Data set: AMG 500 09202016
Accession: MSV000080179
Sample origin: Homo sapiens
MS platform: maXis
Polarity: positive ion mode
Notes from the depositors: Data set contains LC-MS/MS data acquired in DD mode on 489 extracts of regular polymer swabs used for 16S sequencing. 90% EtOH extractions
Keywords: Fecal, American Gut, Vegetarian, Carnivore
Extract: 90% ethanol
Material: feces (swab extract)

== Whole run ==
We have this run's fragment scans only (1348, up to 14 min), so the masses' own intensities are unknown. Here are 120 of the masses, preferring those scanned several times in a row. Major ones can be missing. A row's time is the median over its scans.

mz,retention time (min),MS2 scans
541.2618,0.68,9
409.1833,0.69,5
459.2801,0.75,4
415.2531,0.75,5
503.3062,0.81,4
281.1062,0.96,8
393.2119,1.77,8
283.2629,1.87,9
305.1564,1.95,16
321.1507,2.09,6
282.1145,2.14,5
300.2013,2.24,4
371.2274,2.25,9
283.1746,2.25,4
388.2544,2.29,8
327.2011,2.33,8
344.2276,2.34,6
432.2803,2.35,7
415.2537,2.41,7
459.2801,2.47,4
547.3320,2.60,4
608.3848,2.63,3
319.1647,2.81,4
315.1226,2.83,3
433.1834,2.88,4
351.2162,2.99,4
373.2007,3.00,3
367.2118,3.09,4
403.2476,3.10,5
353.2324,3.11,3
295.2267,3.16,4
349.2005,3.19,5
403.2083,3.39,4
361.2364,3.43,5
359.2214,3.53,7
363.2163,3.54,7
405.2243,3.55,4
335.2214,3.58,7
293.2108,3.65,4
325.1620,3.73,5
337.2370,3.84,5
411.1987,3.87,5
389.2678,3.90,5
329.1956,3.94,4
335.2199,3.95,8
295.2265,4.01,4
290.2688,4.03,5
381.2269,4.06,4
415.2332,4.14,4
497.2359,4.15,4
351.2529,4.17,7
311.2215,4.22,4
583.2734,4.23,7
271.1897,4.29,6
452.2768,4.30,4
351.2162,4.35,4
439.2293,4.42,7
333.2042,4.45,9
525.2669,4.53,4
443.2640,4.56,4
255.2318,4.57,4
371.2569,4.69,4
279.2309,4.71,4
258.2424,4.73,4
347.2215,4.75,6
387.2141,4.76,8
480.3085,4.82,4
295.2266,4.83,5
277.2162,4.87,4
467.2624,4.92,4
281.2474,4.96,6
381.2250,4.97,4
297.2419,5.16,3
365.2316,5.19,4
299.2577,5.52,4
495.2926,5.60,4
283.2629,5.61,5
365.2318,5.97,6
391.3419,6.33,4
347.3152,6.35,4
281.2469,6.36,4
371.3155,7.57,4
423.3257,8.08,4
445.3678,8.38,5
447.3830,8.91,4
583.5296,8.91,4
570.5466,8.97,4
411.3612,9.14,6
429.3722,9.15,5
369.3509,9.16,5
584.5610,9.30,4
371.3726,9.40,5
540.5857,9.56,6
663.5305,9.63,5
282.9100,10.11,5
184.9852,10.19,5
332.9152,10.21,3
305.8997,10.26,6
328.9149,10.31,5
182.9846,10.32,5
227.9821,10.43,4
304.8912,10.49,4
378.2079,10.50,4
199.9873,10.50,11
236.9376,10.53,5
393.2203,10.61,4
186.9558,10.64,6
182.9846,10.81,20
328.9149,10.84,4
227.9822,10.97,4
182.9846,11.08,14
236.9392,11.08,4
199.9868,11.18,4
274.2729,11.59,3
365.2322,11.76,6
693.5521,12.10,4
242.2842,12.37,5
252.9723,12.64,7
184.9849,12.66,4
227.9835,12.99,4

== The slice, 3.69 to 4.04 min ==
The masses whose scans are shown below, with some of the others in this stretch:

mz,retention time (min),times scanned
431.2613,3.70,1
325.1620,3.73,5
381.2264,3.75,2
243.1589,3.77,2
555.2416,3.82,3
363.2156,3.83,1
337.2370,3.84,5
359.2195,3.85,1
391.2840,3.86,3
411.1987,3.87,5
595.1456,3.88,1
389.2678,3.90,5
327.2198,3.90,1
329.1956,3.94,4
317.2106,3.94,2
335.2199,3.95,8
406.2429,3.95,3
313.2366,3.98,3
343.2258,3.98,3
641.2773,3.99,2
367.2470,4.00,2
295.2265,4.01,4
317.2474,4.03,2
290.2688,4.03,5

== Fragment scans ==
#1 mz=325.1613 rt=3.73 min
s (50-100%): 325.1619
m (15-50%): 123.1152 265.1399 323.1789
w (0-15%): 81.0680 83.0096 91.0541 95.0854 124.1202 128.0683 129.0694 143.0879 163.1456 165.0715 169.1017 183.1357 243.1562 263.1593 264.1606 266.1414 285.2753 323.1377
Ion C15H26NaO6+, likely [M+Na]+ of C15H26O6; structure open. Estimated probability 0.95.
Structure candidates for C15H26O6 [M+Na]+, most likely first:
8% 2,2-bis(acetyloxymethyl)heptyl acetate, CCCCCC(COC(C)=O)(COC(C)=O)COC(C)=O
8% (3,6-diacetyloxy-2,4-dimethylheptyl) acetate, CC(=O)OCC(C)C(OC(C)=O)C(C)CC(C)OC(C)=O
84% something else
Peaks:
83.0096 = C2H4NaO2+
91.0541 = C7H7+
95.0854 = C7H11+
123.1152 = C9H15+
129.0694 = C10H9+
183.1357 = C11H19O2+
263.1593 = C14H24NaO3+ loss of CH2O3
265.1399 = C13H22NaO4+ loss of C2H4O2
325.1619 = C15H26NaO6+ precursor

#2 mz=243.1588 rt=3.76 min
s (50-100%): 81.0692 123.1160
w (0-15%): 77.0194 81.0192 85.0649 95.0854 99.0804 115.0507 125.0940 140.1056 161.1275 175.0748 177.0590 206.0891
Ion C13H23O4+, likely [M+H]+ of C13H22O4; structure open. Estimated probability 0.92.
Peaks:
81.0692 = C6H9+
85.0649 = C5H9O+
95.0854 = C7H11+
99.0804 = C6H11O+
123.1160 = C9H15+

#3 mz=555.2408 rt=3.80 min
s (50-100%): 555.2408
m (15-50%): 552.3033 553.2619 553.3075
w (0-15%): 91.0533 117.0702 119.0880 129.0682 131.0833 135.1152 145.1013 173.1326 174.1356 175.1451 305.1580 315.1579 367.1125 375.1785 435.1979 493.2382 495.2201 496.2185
Neutral losses: C6H12O6 to 375.1785. Small ions: 135.1152 C10H15+, 91.0533 C7H7+.

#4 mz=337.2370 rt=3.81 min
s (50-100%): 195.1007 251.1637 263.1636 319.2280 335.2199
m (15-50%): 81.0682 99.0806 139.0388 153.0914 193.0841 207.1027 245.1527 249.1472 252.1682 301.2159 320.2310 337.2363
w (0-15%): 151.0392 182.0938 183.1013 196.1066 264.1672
Ion C20H33O4+, likely [M+H]+ of C20H32O4; structure open. Estimated probability 0.94.
Peaks:
99.0806 = C6H11O+
139.0388 = C7H7O3+
183.1013 = C10H15O3+
193.0841 = C11H13O3+
195.1007 = C11H15O3+
249.1472 = C15H21O3+ loss of C5H12O
251.1637 = C15H23O3+ loss of C5H10O
263.1636 = C16H23O3+ loss of C4H10O
301.2159 = C20H29O2+ loss of 2 H2O
337.2363 = C20H33O4+ precursor

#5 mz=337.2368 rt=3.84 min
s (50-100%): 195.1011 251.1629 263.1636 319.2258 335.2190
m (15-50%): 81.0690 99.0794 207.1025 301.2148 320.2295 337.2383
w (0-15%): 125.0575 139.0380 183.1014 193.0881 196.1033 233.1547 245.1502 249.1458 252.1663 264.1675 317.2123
Ion formula C20H33O4+; adduct and structure open. Estimated probability 1.00.
Peaks:
81.0690 = C6H9+
99.0794 = C6H11O+
139.0380 = C7H7O3+
183.1014 = C10H15O3+
195.1011 = C11H15O3+
249.1458 = C15H21O3+ loss of C5H12O
251.1629 = C15H23O3+ loss of C5H10O
263.1636 = C16H23O3+ loss of C4H10O
301.2148 = C20H29O2+ loss of 2 H2O
319.2258 = C20H31O3+ loss of H2O
337.2383 = C20H33O4+ precursor

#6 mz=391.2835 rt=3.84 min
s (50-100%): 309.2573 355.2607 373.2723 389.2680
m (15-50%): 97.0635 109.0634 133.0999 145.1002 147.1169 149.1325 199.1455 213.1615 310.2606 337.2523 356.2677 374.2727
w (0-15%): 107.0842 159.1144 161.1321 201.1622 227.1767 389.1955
C24H38O4, [M+H]+: 12-Ketolithocholic acid or an isomer (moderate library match). CC(CCC(=O)O)C1CCC2C3CCC4CC(O)CCC4(C)C3CC(=O)C12C. Belongs to Lipids and lipid-like molecules / Steroids and steroid derivatives.
Peaks:
107.0842 = C8H11+
133.0999 = C10H13+
145.1002 = C11H13+
147.1169 = C11H15+
149.1325 = C11H17+
161.1321 = C12H17+
199.1455 = C15H19+
201.1622 = C15H21+
213.1615 = C16H21+
227.1767 = C17H23+
309.2573 = C23H33+
337.2523 = C24H33O+ loss of 3 H2O
355.2607 = C24H35O2+ loss of 2 H2O
356.2677 = C24H36O2+•
373.2723 = C24H37O3+ loss of H2O

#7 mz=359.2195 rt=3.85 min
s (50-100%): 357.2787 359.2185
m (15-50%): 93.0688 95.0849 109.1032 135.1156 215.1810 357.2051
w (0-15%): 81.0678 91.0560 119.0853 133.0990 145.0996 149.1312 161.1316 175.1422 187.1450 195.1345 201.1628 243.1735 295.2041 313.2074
Elutes with scan 4, and together they fit one molecule, C20H32O4, as [M+H]+ there and [M+Na]+ here. So this ion is probably C20H32NaO4+.

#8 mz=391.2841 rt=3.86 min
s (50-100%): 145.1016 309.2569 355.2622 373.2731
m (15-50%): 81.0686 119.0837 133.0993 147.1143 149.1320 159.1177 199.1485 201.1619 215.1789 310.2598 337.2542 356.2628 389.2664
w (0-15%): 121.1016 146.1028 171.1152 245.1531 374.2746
12-Ketolithocholic acid, C24H38O4, [M+H]+, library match (level 2). SMILES CC(CCC(=O)O)C1CCC2C3CCC4CC(O)CCC4(C)C3CC(=O)C12C. Class: Steroids and steroid derivatives.
Peaks:
81.0686 = C6H9+
119.0837 = C9H11+
133.0993 = C10H13+
149.1320 = C11H17+
171.1152 = C13H15+
201.1619 = C15H21+
215.1789 = C16H23+
245.1531 = C16H21O2+
309.2569 = C23H33+
355.2622 = C24H35O2+ loss of 2 H2O
373.2731 = C24H37O3+ loss of H2O

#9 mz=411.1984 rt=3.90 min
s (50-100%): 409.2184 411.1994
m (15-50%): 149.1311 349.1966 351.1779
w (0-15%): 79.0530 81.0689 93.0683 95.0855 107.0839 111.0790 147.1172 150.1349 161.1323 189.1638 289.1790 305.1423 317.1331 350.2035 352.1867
Ion C19H32NaO8+, likely [M+Na]+ of C19H32O8; structure open.

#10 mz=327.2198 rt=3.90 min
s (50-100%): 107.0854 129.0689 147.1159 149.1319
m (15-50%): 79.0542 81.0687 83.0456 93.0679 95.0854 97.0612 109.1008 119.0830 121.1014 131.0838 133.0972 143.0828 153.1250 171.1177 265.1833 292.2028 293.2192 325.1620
Small ions: 149.1319 C11H17+, 147.1159 C11H15+, 121.1014 C9H13+, 109.1008 C8H13+, 107.0854 C8H11+, 95.0854 C7H11+, 81.0687 C6H9+, 79.0542 C6H7+.

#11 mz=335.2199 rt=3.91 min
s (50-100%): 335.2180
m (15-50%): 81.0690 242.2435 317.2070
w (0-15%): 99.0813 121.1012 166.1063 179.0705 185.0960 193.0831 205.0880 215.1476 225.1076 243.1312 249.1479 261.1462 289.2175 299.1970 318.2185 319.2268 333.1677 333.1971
Ion formula probably C18H32NaO4+. This ion alone may not settle the call.

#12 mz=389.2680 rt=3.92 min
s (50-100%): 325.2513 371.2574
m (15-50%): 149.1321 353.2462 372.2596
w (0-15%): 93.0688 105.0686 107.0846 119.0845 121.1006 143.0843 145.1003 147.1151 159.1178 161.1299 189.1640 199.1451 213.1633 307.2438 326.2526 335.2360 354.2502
[M+H]+ of C24H36O4; a weak lead is 3,12-Diketocholanic acid, CC(CCC(=O)O)C1CCC2C3CCC4CC(=O)CCC4(C)C3CC(=O)C12C or something close to it. Estimated probability 0.50. Class: Steroids and steroid derivatives.
Structure candidates for C24H36O4 [M+H]+, most likely first:
32% 3,12-Diketocholanic acid, CC(CCC(=O)O)C1CCC2C3CCC4CC(=O)CCC4(C)C3CC(=O)C12C
5% 7,12-Dioxo-5beta-cholan-24-oic acid, CC(CCC(=O)O)C1CCC2C3C(=O)CC4CCCCC4(C)C3CC(=O)C12C
63% something else
Peaks:
93.0688 = C7H9+
105.0686 = C8H9+
107.0846 = C8H11+
119.0845 = C9H11+
121.1006 = C9H13+
143.0843 = C11H11+
145.1003 = C11H13+
147.1151 = C11H15+
149.1321 = C11H17+
213.1633 = C16H21+
325.2513 = C23H33O+ loss of CH2O2 + H2O
335.2360 = C24H31O+ loss of 3 H2O
353.2462 = C24H33O2+ loss of 2 H2O
371.2574 = C24H35O3+ loss of H2O

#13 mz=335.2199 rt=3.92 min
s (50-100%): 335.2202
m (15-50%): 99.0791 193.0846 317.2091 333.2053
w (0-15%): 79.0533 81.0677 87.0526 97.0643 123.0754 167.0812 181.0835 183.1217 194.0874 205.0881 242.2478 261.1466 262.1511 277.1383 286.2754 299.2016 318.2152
Ion formula C20H31O4+; adduct and structure open.

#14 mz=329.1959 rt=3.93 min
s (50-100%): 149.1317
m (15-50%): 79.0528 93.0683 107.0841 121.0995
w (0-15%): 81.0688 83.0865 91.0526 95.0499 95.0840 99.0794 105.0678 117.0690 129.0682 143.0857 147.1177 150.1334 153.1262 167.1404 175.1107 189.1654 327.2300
Ion C17H29O6+, likely [M+H]+ of C17H28O6; structure open. Estimated probability 0.86. Class: Carboxylic acids and derivatives.
Peaks:
79.0528 = C6H7+
81.0688 = C6H9+
91.0526 = C7H7+
93.0683 = C7H9+
95.0840 = C7H11+
107.0841 = C8H11+
121.0995 = C9H13+
129.0682 = C10H9+
149.1317 = C11H17+
153.1262 = C10H17O+

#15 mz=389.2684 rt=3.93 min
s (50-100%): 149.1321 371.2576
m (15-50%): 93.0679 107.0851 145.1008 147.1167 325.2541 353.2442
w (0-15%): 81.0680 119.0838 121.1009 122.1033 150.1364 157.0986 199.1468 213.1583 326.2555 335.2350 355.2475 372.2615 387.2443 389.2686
Ion C24H37O4+, likely [M+H]+ of C24H36O4; structure open. Estimated probability 0.77. Class: Steroids and steroid derivatives.
Structure candidates for C24H36O4 [M+H]+, most likely first:
35% 3,12-Diketocholanic acid, CC(CCC(=O)O)C1CCC2C3CCC4CC(=O)CCC4(C)C3CC(=O)C12C
4% 7,12-Dioxo-5beta-cholan-24-oic acid, CC(CCC(=O)O)C1CCC2C3C(=O)CC4CCCCC4(C)C3CC(=O)C12C
3% 3,11-Dioxo-5beta-cholan-24-oic Acid, CC(CCC(=O)O)C1CCC2C3CCC4CC(=O)CCC4(C)C3C(=O)CC12C
58% something else
Peaks:
107.0851 = C8H11+
119.0838 = C9H11+
121.1009 = C9H13+
145.1008 = C11H13+
147.1167 = C11H15+
149.1321 = C11H17+
199.1468 = C15H19+
335.2350 = C24H31O+ loss of 3 H2O
353.2442 = C24H33O2+ loss of 2 H2O
371.2576 = C24H35O3+ loss of H2O
389.2686 = C24H37O4+ precursor

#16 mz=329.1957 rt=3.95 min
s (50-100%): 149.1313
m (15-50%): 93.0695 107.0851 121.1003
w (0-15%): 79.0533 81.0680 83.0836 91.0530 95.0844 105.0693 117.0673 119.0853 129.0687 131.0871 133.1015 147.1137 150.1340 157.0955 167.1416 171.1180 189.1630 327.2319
Ion C17H29O6+, likely [M+H]+ of C17H28O6; structure open. Estimated probability 0.87. Class: Carboxylic acids and derivatives.
Peaks:
79.0533 = C6H7+
93.0695 = C7H9+
95.0844 = C7H11+
105.0693 = C8H9+
107.0851 = C8H11+
119.0853 = C9H11+
121.1003 = C9H13+
149.1313 = C11H17+

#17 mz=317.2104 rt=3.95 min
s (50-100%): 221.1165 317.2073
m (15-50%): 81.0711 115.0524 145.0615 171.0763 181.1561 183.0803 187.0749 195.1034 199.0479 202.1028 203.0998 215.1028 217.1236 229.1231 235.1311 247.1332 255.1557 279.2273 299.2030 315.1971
Ion C20H29O3+, likely [M+H]+ of C20H28O3; structure open. Much of the strong signal is not assigned to this ion.

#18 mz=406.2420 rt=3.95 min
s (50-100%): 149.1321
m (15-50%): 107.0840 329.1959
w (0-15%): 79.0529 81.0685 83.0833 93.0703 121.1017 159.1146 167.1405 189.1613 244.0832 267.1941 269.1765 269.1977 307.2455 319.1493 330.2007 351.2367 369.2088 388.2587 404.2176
Comes out with scan 9, and the two masses fit one molecule, C19H32O8, as [M+Na]+ there and [M+NH4]+ here. That would make the ion C19H36NO8+.
Peaks:
79.0529 = C6H7+
93.0703 = C7H9+
107.0840 = C8H11+
149.1321 = C11H17+
189.1613 = C14H21+
267.1941 = C16H27O3+
329.1959 = C17H29O6+ loss of C2H7NO2
351.2367 = C17H35O7+ loss of C2HNO

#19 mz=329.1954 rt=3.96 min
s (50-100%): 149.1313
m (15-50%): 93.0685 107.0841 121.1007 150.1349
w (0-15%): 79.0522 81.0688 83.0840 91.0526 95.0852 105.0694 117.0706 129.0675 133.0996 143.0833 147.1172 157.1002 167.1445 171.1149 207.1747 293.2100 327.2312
Ion C17H29O6+, likely [M+H]+ of C17H28O6; structure open. Estimated probability 0.86. Class: Carboxylic acids and derivatives.
Peaks:
81.0688 = C6H9+
83.0840 = C6H11+
91.0526 = C7H7+
93.0685 = C7H9+
95.0852 = C7H11+
107.0841 = C8H11+
121.1007 = C9H13+
149.1313 = C11H17+
171.1149 = C13H15+

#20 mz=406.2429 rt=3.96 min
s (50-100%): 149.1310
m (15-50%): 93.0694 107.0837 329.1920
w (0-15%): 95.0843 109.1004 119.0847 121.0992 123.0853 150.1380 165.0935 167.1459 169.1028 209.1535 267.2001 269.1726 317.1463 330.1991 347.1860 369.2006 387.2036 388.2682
Appears at about the same time as scan 9, and the two masses fit one molecule, C19H32O8, as [M+Na]+ there and [M+NH4]+ here. That would make the ion C19H36NO8+.
Peaks:
93.0694 = C7H9+
95.0843 = C7H11+
107.0837 = C8H11+
109.1004 = C8H13+
119.0847 = C9H11+
149.1310 = C11H17+
209.1535 = C13H21O2+
269.1726 = C15H25O4+
329.1920 = C17H29O6+ loss of C2H7NO2

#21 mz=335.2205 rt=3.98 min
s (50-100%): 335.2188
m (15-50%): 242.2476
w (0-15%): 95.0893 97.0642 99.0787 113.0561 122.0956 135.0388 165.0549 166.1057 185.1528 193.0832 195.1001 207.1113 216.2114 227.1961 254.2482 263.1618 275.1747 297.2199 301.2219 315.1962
Ion formula C18H32NaO4+; adduct and structure open. This ion alone may not settle the call.

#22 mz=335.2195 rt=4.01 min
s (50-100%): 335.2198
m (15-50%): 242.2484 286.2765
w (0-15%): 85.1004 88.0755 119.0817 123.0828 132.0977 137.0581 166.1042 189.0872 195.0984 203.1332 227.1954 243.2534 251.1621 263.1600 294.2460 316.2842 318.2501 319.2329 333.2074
Ion formula probably C20H31O4+. A better scan would help confirm this.

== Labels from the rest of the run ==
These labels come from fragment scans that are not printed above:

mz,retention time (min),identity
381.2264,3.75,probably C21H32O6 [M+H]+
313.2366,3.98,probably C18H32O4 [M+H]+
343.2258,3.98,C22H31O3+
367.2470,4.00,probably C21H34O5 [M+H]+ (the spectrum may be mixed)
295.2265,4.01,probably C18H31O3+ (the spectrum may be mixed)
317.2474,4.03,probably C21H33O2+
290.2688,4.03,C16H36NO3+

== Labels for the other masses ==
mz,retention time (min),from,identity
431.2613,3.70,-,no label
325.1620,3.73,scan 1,probably C15H26O6 [M+Na]+
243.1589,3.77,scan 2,probably C13H22O4 [M+H]+
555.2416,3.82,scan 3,no label
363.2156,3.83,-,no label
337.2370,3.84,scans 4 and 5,probably C20H32O4 [M+H]+
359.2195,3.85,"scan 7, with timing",probably [M+Na]+ of the molecule that gives 337.2370 (C20H32O4)
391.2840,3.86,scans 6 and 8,"putatively 12-Ketolithocholic acid, C24H38O4 [M+H]+"
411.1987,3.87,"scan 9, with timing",probably [M+Na]+ of the molecule that gives 406.2429 (C19H32O8)
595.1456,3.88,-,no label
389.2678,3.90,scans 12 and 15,"tentatively 3,12-Diketocholanic acid or an isomer, C24H36O4 [M+H]+"
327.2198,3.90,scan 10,no label
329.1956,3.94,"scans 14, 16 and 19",probably C17H28O6 [M+H]+
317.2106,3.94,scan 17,probably C20H28O3 [M+H]+ (the spectrum may be mixed)
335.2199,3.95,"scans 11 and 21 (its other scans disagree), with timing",probably [M+Na]+ of the molecule that gives 313.2366 (C18H32O4)
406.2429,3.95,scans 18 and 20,probably C19H32O8 [M+NH4]+
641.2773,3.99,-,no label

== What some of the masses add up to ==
- At 3.84 min, 2 masses probably come from one molecule, C20H32O4: 337.2370 [M+H]+ and 359.2195 [M+Na]+.
- At 3.95 min, 2 masses probably come from one molecule, C19H32O8: 406.2429 [M+NH4]+ and 411.1987 [M+Na]+.
- At 3.98 min, 2 masses probably come from one molecule, C18H32O4: 313.2366 [M+H]+ and 335.2199 [M+Na]+.